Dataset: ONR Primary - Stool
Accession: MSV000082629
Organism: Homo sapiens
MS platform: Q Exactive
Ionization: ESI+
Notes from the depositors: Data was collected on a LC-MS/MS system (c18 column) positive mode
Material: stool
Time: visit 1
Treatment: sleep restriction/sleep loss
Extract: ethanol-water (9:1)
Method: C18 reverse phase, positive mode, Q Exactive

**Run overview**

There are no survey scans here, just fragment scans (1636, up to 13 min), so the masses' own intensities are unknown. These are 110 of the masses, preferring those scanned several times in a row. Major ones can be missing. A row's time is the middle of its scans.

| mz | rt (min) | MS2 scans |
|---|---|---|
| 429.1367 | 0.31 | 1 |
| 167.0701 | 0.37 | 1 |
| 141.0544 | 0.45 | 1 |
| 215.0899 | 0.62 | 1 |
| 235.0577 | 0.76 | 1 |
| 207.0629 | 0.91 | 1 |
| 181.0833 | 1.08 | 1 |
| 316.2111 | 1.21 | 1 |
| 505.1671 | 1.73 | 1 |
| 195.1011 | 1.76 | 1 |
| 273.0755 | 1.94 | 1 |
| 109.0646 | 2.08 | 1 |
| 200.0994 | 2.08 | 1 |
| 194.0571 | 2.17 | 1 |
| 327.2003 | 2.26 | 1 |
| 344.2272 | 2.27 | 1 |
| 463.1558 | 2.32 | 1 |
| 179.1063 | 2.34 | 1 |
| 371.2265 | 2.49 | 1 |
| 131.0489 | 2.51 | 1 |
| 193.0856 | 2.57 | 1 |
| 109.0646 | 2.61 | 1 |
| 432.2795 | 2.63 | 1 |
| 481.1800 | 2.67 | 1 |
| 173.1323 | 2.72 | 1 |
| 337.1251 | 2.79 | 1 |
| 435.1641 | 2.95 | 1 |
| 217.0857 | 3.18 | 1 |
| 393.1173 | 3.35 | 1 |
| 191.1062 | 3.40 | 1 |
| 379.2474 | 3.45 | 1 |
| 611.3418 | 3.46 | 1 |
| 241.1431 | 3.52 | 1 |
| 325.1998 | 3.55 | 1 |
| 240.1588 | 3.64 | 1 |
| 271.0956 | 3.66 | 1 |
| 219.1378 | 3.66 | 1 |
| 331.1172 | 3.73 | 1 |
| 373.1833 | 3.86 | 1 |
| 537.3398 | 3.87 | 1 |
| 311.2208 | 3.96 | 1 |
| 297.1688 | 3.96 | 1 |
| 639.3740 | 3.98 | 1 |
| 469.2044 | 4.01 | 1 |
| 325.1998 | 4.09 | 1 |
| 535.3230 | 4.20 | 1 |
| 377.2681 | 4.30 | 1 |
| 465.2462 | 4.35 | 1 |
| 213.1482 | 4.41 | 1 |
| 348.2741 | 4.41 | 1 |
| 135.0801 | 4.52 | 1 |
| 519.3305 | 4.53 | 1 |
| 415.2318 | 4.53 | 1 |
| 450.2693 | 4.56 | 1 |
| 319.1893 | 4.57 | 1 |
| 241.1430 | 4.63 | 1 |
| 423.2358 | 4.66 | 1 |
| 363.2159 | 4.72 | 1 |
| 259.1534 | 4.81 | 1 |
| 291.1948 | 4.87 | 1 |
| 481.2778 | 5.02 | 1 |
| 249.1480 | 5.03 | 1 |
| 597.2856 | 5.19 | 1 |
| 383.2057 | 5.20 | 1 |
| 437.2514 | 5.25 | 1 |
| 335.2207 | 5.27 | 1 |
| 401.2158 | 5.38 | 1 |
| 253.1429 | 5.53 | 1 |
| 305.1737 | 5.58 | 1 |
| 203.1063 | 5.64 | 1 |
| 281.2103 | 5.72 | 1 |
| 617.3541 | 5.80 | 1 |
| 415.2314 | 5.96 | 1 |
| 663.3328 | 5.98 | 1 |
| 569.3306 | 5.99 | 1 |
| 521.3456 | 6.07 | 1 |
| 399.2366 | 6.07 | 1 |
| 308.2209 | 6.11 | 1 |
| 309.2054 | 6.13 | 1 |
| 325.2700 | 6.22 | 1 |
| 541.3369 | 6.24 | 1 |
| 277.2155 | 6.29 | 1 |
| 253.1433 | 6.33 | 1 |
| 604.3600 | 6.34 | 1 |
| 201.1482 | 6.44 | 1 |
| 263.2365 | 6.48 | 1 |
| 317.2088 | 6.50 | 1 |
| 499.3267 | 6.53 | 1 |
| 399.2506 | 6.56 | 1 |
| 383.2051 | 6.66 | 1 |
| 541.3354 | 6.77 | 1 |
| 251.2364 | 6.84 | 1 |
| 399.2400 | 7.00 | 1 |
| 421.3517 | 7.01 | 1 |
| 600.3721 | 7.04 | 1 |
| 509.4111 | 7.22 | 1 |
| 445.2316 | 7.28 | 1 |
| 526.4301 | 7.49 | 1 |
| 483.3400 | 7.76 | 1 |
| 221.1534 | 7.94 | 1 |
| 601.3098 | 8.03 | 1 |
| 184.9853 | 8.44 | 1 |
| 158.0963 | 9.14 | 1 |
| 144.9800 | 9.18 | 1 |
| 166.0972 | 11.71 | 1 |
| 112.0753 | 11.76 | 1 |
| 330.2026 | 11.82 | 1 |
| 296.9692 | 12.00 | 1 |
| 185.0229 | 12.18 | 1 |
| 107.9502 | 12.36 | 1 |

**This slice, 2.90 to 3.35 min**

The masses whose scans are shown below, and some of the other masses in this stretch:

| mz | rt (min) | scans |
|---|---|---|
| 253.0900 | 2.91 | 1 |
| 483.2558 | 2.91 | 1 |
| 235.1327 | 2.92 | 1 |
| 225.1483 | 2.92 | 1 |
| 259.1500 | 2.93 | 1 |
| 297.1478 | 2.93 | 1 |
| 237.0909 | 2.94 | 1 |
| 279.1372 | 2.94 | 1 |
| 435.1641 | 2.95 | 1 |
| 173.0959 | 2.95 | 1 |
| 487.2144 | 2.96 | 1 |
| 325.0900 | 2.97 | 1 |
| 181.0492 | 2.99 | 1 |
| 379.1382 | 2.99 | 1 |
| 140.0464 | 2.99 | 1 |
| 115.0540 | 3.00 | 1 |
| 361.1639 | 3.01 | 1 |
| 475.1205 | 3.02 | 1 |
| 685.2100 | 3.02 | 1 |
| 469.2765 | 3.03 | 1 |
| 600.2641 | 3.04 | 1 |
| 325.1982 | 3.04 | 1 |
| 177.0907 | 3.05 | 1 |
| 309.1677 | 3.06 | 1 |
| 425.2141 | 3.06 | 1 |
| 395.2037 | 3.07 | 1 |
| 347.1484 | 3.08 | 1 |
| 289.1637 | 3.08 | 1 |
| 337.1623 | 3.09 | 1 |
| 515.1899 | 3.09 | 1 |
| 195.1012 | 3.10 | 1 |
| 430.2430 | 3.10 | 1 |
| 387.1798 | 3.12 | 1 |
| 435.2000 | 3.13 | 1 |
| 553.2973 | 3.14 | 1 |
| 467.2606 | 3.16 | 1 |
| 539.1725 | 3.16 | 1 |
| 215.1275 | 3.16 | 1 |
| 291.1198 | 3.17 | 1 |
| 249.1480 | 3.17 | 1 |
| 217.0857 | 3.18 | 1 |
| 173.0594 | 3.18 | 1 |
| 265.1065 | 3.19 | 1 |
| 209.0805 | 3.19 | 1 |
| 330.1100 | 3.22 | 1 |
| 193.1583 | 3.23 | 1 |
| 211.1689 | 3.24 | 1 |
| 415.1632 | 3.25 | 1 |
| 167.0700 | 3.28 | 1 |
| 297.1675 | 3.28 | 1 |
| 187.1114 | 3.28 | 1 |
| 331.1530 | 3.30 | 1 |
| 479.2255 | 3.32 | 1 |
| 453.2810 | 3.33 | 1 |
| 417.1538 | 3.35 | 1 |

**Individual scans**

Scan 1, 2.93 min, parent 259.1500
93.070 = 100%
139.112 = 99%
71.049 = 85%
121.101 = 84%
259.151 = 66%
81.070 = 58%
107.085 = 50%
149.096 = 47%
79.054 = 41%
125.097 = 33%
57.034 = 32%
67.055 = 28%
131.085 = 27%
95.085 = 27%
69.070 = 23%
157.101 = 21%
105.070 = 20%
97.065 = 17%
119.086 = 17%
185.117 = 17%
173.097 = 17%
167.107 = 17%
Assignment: By mass alone: 157.101 C12H13+, 131.085 C10H11+, 119.086 C9H11+, 107.085 C8H11+, 105.070 C8H9+, 95.085 C7H11+, 93.070 C7H9+, 81.070 C6H9+, 79.054 C6H7+, 69.070 C5H9+, 67.055 C5H7+, 57.034 C3H5O+. No formula scored well. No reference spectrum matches.

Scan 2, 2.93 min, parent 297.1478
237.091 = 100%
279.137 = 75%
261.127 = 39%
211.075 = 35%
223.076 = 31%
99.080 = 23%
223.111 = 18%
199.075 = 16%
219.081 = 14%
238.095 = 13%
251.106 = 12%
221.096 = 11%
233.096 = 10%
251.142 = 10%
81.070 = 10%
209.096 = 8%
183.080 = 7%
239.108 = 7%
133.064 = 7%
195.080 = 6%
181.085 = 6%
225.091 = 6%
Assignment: Composition C19H21O3+; not identified further.
Peak formulas, by exact mass: 81.070 = C6H9+; 99.080 = C6H11O+ loss of C13H10O2; 133.064 = C9H9O+ loss of C10H12O2; 181.085 = C10H13O3+ loss of C9H8; 183.080 = C13H11O+ loss of C6H10O2; 195.080 = C14H11O+ loss of C5H10O2; 199.075 = C13H11O2+ loss of C6H10O; 209.096 = C15H13O+ loss of C4H8O2; 211.075 = C14H11O2+ loss of C5H10O; 219.081 = C16H11O+; 221.096 = C16H13O+ loss of C3H8O2; 223.076 = C15H11O2+ loss of C4H10O; 223.111 = C16H15O+ loss of C3H6O2; 225.091 = C15H13O2+ loss of C4H8O; 233.096 = C17H13O+; 237.091 = C16H13O2+ loss of C3H8O; 251.106 = C17H15O2+ loss of C2H6O; 251.142 = C18H19O+ loss of CH2O2; 261.127 = C19H17O+ loss of 2 H2O; 279.137 = C19H19O2+ loss of H2O

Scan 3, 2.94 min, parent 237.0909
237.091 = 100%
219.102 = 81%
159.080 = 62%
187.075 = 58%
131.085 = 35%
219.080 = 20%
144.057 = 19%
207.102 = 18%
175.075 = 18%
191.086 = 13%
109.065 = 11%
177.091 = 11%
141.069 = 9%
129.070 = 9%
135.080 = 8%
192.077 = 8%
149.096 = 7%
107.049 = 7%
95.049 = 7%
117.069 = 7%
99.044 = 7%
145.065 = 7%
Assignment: Likely formula C16H12O2 ([M+H]+, ion C16H13O2+).

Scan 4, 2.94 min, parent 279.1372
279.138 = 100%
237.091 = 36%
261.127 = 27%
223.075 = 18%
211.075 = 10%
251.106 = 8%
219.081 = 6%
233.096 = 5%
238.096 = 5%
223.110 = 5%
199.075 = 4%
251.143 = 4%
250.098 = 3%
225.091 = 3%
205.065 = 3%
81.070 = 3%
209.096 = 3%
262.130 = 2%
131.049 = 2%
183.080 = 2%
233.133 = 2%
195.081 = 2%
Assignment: Composition C19H19O2+; not identified further.
Peak formulas, by exact mass: 81.070 = C6H9+ loss of C13H10O2; 131.049 = C9H7O+ loss of C10H12O; 183.080 = C13H11O+ loss of C6H8O; 195.081 = C14H11O+ loss of C5H8O; 199.075 = C13H11O2+ loss of C6H8; 205.065 = C15H9O+ loss of C4H10O; 209.096 = C15H13O+ loss of C4H6O; 211.075 = C14H11O2+ loss of C5H8; 219.081 = C16H11O+ loss of C3H8O; 223.075 = C15H11O2+ loss of C4H8; 225.091 = C15H13O2+ loss of C4H6; 233.096 = C17H13O+ loss of C2H6O; 233.133 = C18H17+ loss of CH2O2; 237.091 = C16H13O2+ loss of C3H6; 251.106 = C17H15O2+ loss of C2H4; 251.143 = C18H19O+ loss of CO; 261.127 = C19H17O+ loss of H2O; 279.138 = precursor

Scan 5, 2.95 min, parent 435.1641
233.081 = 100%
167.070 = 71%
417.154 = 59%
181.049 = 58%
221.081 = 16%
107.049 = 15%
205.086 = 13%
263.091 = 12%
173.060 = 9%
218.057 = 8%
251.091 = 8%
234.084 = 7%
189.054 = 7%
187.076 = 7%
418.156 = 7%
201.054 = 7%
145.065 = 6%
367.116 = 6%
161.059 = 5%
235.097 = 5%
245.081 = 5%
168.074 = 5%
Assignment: Likely formula C22H26O9 ([M+H]+, ion C22H27O9+).
Peak formulas, by exact mass: 107.049 = C7H7O+; 145.065 = C10H9O+; 161.059 = C10H9O2+; 167.070 = C9H11O3+; 173.060 = C11H9O2+; 181.049 = C9H9O4+; 187.076 = C12H11O2+; 189.054 = C11H9O3+; 201.054 = C12H9O3+; 205.086 = C12H13O3+; 221.081 = C12H13O4+; 233.081 = C13H13O4+; 235.097 = C13H15O4+; 245.081 = C14H13O4+ loss of C8H14O5; 251.091 = C13H15O5+ loss of C9H12O4; 263.091 = C14H15O5+ loss of C8H12O4; 367.116 = C21H19O6+; 417.154 = C22H25O8+ loss of H2O
Ranked candidates for C22H26O9 [M+H]+: Ciwujiatone, COc1cc(C(=O)C2COC(c3cc(OC)c(O)c(OC)c3)C2CO)cc(OC)c1O (0.45); COc1cc(C2OCC3C2COC3(O)c2cc(OC)c(O)c(OC)c2)cc(OC)c1O (in silico) (0.03); not listed (0.52)

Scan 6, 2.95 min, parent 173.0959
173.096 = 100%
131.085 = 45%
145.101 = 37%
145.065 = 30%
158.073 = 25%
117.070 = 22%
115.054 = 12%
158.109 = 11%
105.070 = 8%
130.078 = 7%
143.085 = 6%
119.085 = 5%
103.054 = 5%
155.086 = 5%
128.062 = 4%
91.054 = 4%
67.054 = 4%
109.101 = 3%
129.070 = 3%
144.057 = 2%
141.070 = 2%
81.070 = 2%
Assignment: Composition C12H13O+; not identified further.
Peak formulas, by exact mass: 67.054 = C5H7+ loss of C7H6O; 91.054 = C7H7+ loss of C5H6O; 103.054 = C8H7+ loss of C4H6O; 105.070 = C8H9+ loss of C4H4O; 115.054 = C9H7+ loss of C3H6O; 117.070 = C9H9+ loss of C3H4O; 119.085 = C9H11+ loss of C3H2O; 129.070 = C10H9+ loss of C2H4O; 130.078 = C10H10+•; 131.085 = C10H11+ loss of C2H2O; 143.085 = C11H11+ loss of CH2O; 145.065 = C10H9O+ loss of C2H4; 145.101 = C11H13+ loss of CO; 155.086 = C12H11+ loss of H2O; 158.073 = C11H10O+•; 173.096 = precursor

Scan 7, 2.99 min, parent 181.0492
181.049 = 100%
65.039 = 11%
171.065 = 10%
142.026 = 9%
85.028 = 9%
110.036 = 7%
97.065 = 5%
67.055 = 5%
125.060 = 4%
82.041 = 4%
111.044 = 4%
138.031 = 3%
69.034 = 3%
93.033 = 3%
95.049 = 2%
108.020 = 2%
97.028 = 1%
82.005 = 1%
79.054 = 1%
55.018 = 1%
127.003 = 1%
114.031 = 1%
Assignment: Tentatively Syringic acid, COc1cc(C(=O)O)cc(OC)c1O or a related isomer (C9H10O5, [M+H-H2O]+).
Peak formulas, by exact mass: 55.018 = C3H3O+ loss of C6H6O3; 65.039 = C5H5+ loss of C4H4O4; 67.055 = C5H7+ loss of C4H2O4; 69.034 = C4H5O+ loss of C5H4O3; 79.054 = C6H7+ loss of C3H2O4; 82.005 = C4H2O2+•; 85.028 = C4H5O2+ loss of C5H4O2; 93.033 = C6H5O+ loss of C3H4O3; 95.049 = C6H7O+ loss of C3H2O3; 97.028 = C5H5O2+ loss of C4H4O2; 97.065 = C6H9O+ loss of C3O3; 108.020 = C6H4O2+•; 110.036 = C6H6O2+•; 111.044 = C6H7O2+ loss of C3H2O2; 125.060 = C7H9O2+ loss of C2O2; 127.003 = C5H3O4+ loss of C4H6; 138.031 = C7H6O3+•; 142.026 = C6H6O4+•; 181.049 = precursor
Ranked candidates for C9H10O5 [M+H-H2O]+: Syringic acid, COc1cc(C(=O)O)cc(OC)c1O (0.36); 3-Hydroxy-4,5-dimethoxybenzoic acid, COc1cc(C(=O)O)cc(O)c1OC (0.05); 4-hydroperoxy-3,5-dimethoxybenzaldehyde, COc1cc(C=O)cc(OC)c1OO (0.03); not listed (0.56)

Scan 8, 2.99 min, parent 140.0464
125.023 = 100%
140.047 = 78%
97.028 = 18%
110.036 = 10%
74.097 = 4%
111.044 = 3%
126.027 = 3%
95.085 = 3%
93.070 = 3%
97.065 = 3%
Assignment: Neutral losses: CH2O to 110.036. By mass alone: 125.023 C6H5O3+, 97.028 C5H5O2+. Candidate ion formulas, none certain: C3H11NO3P+ 0.23. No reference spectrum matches.

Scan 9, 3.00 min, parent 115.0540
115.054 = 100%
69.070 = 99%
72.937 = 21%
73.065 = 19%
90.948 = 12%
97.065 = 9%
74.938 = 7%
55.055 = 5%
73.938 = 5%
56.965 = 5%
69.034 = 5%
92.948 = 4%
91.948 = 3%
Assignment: No formula scored well. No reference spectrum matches.

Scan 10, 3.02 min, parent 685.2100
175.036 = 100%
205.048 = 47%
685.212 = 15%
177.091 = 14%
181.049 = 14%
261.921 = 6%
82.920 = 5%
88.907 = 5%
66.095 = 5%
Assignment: Likely formula C32H38O15 ([M+Na]+, ion C32H38NaO15+).
Peak formulas, by exact mass: 175.036 = C8H8NaO3+; 177.091 = C11H13O2+; 181.049 = C9H9O4+; 205.048 = C9H10NaO4+; 685.212 = precursor

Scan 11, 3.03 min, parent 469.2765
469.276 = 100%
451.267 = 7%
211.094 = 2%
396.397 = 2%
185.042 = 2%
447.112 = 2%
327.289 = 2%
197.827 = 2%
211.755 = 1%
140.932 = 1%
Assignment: [M+H]+ of C21H36N6O6; best candidate, uncertain: O=C(O)CCCCCNc1nc(NCCCCCC(=O)O)nc(NCCCCCC(=O)O)n1. A better scan would help confirm this.
Peak formulas, by exact mass: 211.094 = C7H11N6O2+; 451.267 = C21H35N6O5+ loss of H2O; 469.276 = precursor
Ranked candidates for C21H36N6O6 [M+H]+: O=C(O)CCCCCNc1nc(NCCCCCC(=O)O)nc(NCCCCCC(=O)O)n1 (0.50); not listed (0.50)

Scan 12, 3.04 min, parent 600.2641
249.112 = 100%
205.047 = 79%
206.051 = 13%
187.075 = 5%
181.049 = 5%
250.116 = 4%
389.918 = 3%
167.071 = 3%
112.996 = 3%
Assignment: Tentatively Lyoniresinol 9'-glucoside, COc1cc(C2c3c(cc(OC)c(O)c3OC)CC(CO)C2COC2OC(CO)C(O)C(O)C2O)cc(OC)c1O or a related isomer (C28H38O13, [M+NH4]+). Likely class: Lignan glycosides.
Peak formulas, by exact mass: 181.049 = C9H9O4+; 187.075 = C12H11O2+; 249.112 = C14H17O4+

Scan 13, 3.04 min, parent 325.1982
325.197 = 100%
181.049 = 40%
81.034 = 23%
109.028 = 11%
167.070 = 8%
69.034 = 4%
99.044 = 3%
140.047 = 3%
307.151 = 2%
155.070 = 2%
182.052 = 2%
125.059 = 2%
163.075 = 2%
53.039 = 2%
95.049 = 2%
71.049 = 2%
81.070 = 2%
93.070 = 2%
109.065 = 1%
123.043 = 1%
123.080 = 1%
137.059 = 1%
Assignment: By mass alone: 109.028 C6H5O2+, 99.044 C5H7O2+, 81.034 C5H5O+, 69.034 C4H5O+. No formula scored well. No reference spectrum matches.

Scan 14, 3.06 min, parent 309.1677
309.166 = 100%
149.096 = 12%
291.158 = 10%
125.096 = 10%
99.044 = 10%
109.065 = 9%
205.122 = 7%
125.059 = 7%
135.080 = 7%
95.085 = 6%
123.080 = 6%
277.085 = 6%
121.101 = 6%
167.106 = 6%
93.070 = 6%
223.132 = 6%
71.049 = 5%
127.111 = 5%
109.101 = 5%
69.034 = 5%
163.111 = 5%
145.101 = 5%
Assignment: Neutral losses: H2O to 291.158, C6H10O4 to 163.111. By mass alone: 163.111 C11H15O+, 149.096 C10H13O+, 145.101 C11H13+, 127.111 C8H15O+, 125.059 C7H9O2+, 109.101 C8H13+, 109.065 C7H9O+, 99.044 C5H7O2+, 95.085 C7H11+, 93.070 C7H9+, 71.049 C4H7O+, 69.034 C4H5O+. No formula scored well. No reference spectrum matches.

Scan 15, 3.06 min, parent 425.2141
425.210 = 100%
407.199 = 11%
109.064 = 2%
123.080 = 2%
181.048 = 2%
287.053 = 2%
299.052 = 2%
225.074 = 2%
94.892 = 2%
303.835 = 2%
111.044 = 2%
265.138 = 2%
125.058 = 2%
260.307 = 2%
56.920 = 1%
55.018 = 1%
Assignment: By mass alone: 111.044 C6H7O2+, 55.018 C3H3O+. No formula scored well. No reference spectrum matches.

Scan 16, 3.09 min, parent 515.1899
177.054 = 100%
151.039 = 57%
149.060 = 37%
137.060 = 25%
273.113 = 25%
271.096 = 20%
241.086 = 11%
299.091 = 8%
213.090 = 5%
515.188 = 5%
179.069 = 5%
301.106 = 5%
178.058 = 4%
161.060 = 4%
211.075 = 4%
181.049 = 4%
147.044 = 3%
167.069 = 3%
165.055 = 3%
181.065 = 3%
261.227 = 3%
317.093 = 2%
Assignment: Tentatively COc1cc(C(CO)C(=O)c2ccc(OC(CO)C(O)c3ccc(O)c(OC)c3)c(OC)c2)ccc1O or a related isomer (C27H30O10, [M+H]+).
Peak formulas, by exact mass: 137.060 = C8H9O2+; 149.060 = C9H9O2+; 151.039 = C8H7O3+; 161.060 = C10H9O2+; 177.054 = C10H9O3+; 179.069 = C10H11O3+; 213.090 = C14H13O2+; 241.086 = C15H13O3+; 271.096 = C16H15O4+; 273.113 = C16H17O4+; 299.091 = C17H15O5+; 301.106 = C17H17O5+; 515.188 = precursor
Ranked candidates for C27H30O10 [M+H]+: COc1cc(C(CO)C(=O)c2ccc(OC(CO)C(O)c3ccc(O)c(OC)c3)c(OC)c2)ccc1O (0.34); not listed (0.66)

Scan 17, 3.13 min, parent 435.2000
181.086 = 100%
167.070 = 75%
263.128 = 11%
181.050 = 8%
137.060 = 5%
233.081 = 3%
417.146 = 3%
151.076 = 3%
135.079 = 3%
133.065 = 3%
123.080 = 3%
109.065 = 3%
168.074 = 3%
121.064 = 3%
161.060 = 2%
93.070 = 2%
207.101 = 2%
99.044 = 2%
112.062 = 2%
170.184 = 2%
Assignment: Ion formula probably C23H31O8+.
Peak formulas, by exact mass: 137.060 = C8H9O2+; 167.070 = C9H11O3+; 181.050 = C9H9O4+; 181.086 = C10H13O3+; 263.128 = C15H19O4+ loss of C8H12O4

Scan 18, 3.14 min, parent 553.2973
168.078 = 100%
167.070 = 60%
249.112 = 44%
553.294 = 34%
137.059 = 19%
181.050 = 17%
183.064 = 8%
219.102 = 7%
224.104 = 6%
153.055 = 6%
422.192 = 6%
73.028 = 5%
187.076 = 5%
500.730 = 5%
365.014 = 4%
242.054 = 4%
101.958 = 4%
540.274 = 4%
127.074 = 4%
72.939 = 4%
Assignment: By mass alone: 153.055 C8H9O3+, 73.028 C3H5O2+. No formula scored well. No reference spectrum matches.

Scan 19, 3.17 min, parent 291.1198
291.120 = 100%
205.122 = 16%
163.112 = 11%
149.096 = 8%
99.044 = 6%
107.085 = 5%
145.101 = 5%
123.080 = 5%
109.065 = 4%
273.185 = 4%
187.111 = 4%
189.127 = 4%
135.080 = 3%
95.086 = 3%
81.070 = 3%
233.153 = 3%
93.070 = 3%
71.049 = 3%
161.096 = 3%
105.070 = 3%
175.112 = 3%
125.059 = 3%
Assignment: Likely formula C14H20O5 ([M+Na]+, ion C14H20NaO5+).
Peak formulas, by exact mass: 71.049 = C4H7O+; 81.070 = C6H9+; 93.070 = C7H9+ loss of C7H11NaO5; 95.086 = C7H11+ loss of C7H9NaO5; 99.044 = C5H7O2+ loss of C9H13NaO3; 105.070 = C8H9+ loss of C6H11NaO5; 107.085 = C8H11+ loss of C6H9NaO5; 109.065 = C7H9O+ loss of C7H11NaO4; 125.059 = C7H9O2+ loss of C7H11NaO3; 145.101 = C11H13+ loss of C3H7NaO5; 149.096 = C10H13O+ loss of C4H7NaO4; 161.096 = C11H13O+ loss of C3H7NaO4; 163.112 = C11H15O+ loss of C3H5NaO4; 175.112 = C12H15O+ loss of C2H5NaO4; 187.111 = C13H15O+; 189.127 = C13H17O+ loss of CH3NaO4; 205.122 = C13H17O2+ loss of CH3NaO3; 291.120 = precursor

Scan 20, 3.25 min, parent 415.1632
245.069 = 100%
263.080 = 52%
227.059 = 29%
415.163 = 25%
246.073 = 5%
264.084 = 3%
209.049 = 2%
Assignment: Candidate ion formulas, none certain: C16H33O8P2+ 0.11. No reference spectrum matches.

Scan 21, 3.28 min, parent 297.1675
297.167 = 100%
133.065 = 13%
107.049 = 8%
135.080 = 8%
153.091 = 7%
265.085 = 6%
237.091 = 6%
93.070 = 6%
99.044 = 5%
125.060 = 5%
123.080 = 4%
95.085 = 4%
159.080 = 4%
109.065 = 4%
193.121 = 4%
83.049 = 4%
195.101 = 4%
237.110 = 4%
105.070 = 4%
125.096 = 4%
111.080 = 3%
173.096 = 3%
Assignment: By mass alone: 111.080 C7H11O+, 107.049 C7H7O+, 105.070 C8H9+, 99.044 C5H7O2+, 95.085 C7H11+, 93.070 C7H9+, 83.049 C5H7O+. No formula scored well. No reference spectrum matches.

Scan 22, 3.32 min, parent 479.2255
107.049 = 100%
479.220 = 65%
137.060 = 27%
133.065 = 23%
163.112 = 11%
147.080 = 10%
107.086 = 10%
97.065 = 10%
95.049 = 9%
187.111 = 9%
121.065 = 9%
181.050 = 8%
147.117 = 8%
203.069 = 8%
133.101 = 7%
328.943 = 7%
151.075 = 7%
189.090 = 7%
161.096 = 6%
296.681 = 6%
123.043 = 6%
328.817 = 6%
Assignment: By mass alone: 163.112 C11H15O+, 147.117 C11H15+, 147.080 C10H11O+, 133.101 C10H13+, 107.086 C8H11+, 107.049 C7H7O+, 97.065 C6H9O+, 95.049 C6H7O+. No formula scored well. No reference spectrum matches.

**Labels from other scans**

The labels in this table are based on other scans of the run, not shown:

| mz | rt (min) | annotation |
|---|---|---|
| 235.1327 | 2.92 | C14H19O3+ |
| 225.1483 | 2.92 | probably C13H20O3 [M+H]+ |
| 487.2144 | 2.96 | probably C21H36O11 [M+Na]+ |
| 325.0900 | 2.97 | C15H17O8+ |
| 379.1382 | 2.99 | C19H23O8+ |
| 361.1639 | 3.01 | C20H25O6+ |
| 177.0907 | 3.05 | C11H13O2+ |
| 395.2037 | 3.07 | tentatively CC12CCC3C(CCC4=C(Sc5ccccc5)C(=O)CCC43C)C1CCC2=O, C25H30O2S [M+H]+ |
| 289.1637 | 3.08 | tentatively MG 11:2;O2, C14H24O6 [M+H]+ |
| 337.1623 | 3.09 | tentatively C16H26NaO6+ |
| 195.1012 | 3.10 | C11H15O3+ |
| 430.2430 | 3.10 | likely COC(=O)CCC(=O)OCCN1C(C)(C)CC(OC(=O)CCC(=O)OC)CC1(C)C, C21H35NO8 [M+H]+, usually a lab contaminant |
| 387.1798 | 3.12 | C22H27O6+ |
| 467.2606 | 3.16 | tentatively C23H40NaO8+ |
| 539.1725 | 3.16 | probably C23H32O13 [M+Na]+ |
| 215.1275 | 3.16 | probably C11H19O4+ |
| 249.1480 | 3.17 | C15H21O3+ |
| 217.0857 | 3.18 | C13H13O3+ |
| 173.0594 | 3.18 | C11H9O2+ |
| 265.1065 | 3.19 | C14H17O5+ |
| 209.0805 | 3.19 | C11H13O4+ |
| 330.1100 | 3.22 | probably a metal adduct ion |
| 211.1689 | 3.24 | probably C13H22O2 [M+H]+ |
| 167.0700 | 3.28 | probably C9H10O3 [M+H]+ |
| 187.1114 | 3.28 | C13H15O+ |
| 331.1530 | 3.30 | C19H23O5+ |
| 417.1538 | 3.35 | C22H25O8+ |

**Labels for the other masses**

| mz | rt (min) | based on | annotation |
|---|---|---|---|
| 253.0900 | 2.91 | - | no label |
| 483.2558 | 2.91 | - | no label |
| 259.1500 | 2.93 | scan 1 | no label |
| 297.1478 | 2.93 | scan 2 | C19H21O3+ |
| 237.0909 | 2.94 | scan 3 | probably C16H12O2 [M+H]+ |
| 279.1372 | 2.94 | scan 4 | C19H19O2+ |
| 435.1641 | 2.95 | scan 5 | probably C22H26O9 [M+H]+ |
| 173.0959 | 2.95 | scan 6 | C12H13O+ |
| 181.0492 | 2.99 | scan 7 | tentatively Syringic acid or an isomer, C9H10O5 [M+H-H2O]+ |
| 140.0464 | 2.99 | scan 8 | no label |
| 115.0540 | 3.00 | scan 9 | no label |
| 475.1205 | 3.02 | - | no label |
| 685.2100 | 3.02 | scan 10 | probably C32H38O15 [M+Na]+ |
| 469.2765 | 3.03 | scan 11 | tentatively O=C(O)CCCCCNc1nc(NCCCCCC(=O)O)nc(NCCCCCC(=O)O)n1, C21H36N6O6 [M+H]+, usually a lab contaminant |
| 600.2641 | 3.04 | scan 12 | tentatively Lyoniresinol 9'-glucoside or an isomer, C28H38O13 [M+NH4]+ |
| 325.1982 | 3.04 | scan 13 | no label |
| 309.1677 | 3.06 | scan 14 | no label |
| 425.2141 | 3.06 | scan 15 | no label |
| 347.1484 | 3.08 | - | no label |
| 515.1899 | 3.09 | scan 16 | tentatively COc1cc(C(CO)C(=O)c2ccc(OC(CO)C(O)c3ccc(O)c(OC)c3)c(OC)c2)ccc1O or an isomer, C27H30O10 [M+H]+ |
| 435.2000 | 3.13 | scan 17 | tentatively C23H31O8+ |
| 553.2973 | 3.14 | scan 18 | no label |
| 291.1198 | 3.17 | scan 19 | probably C14H20O5 [M+Na]+ |
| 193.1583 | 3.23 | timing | probably [M+H-H2O]+ of the molecule that gives 211.1689 (C13H22O2) |
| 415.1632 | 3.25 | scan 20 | no label |
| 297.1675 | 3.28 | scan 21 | no label |
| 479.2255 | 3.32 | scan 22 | no label |
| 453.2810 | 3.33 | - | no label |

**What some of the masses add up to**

- At 3.24 min, 2 masses probably come from one molecule, C13H22O2: 211.1689 [M+H]+ and 193.1583 [M+H-H2O]+.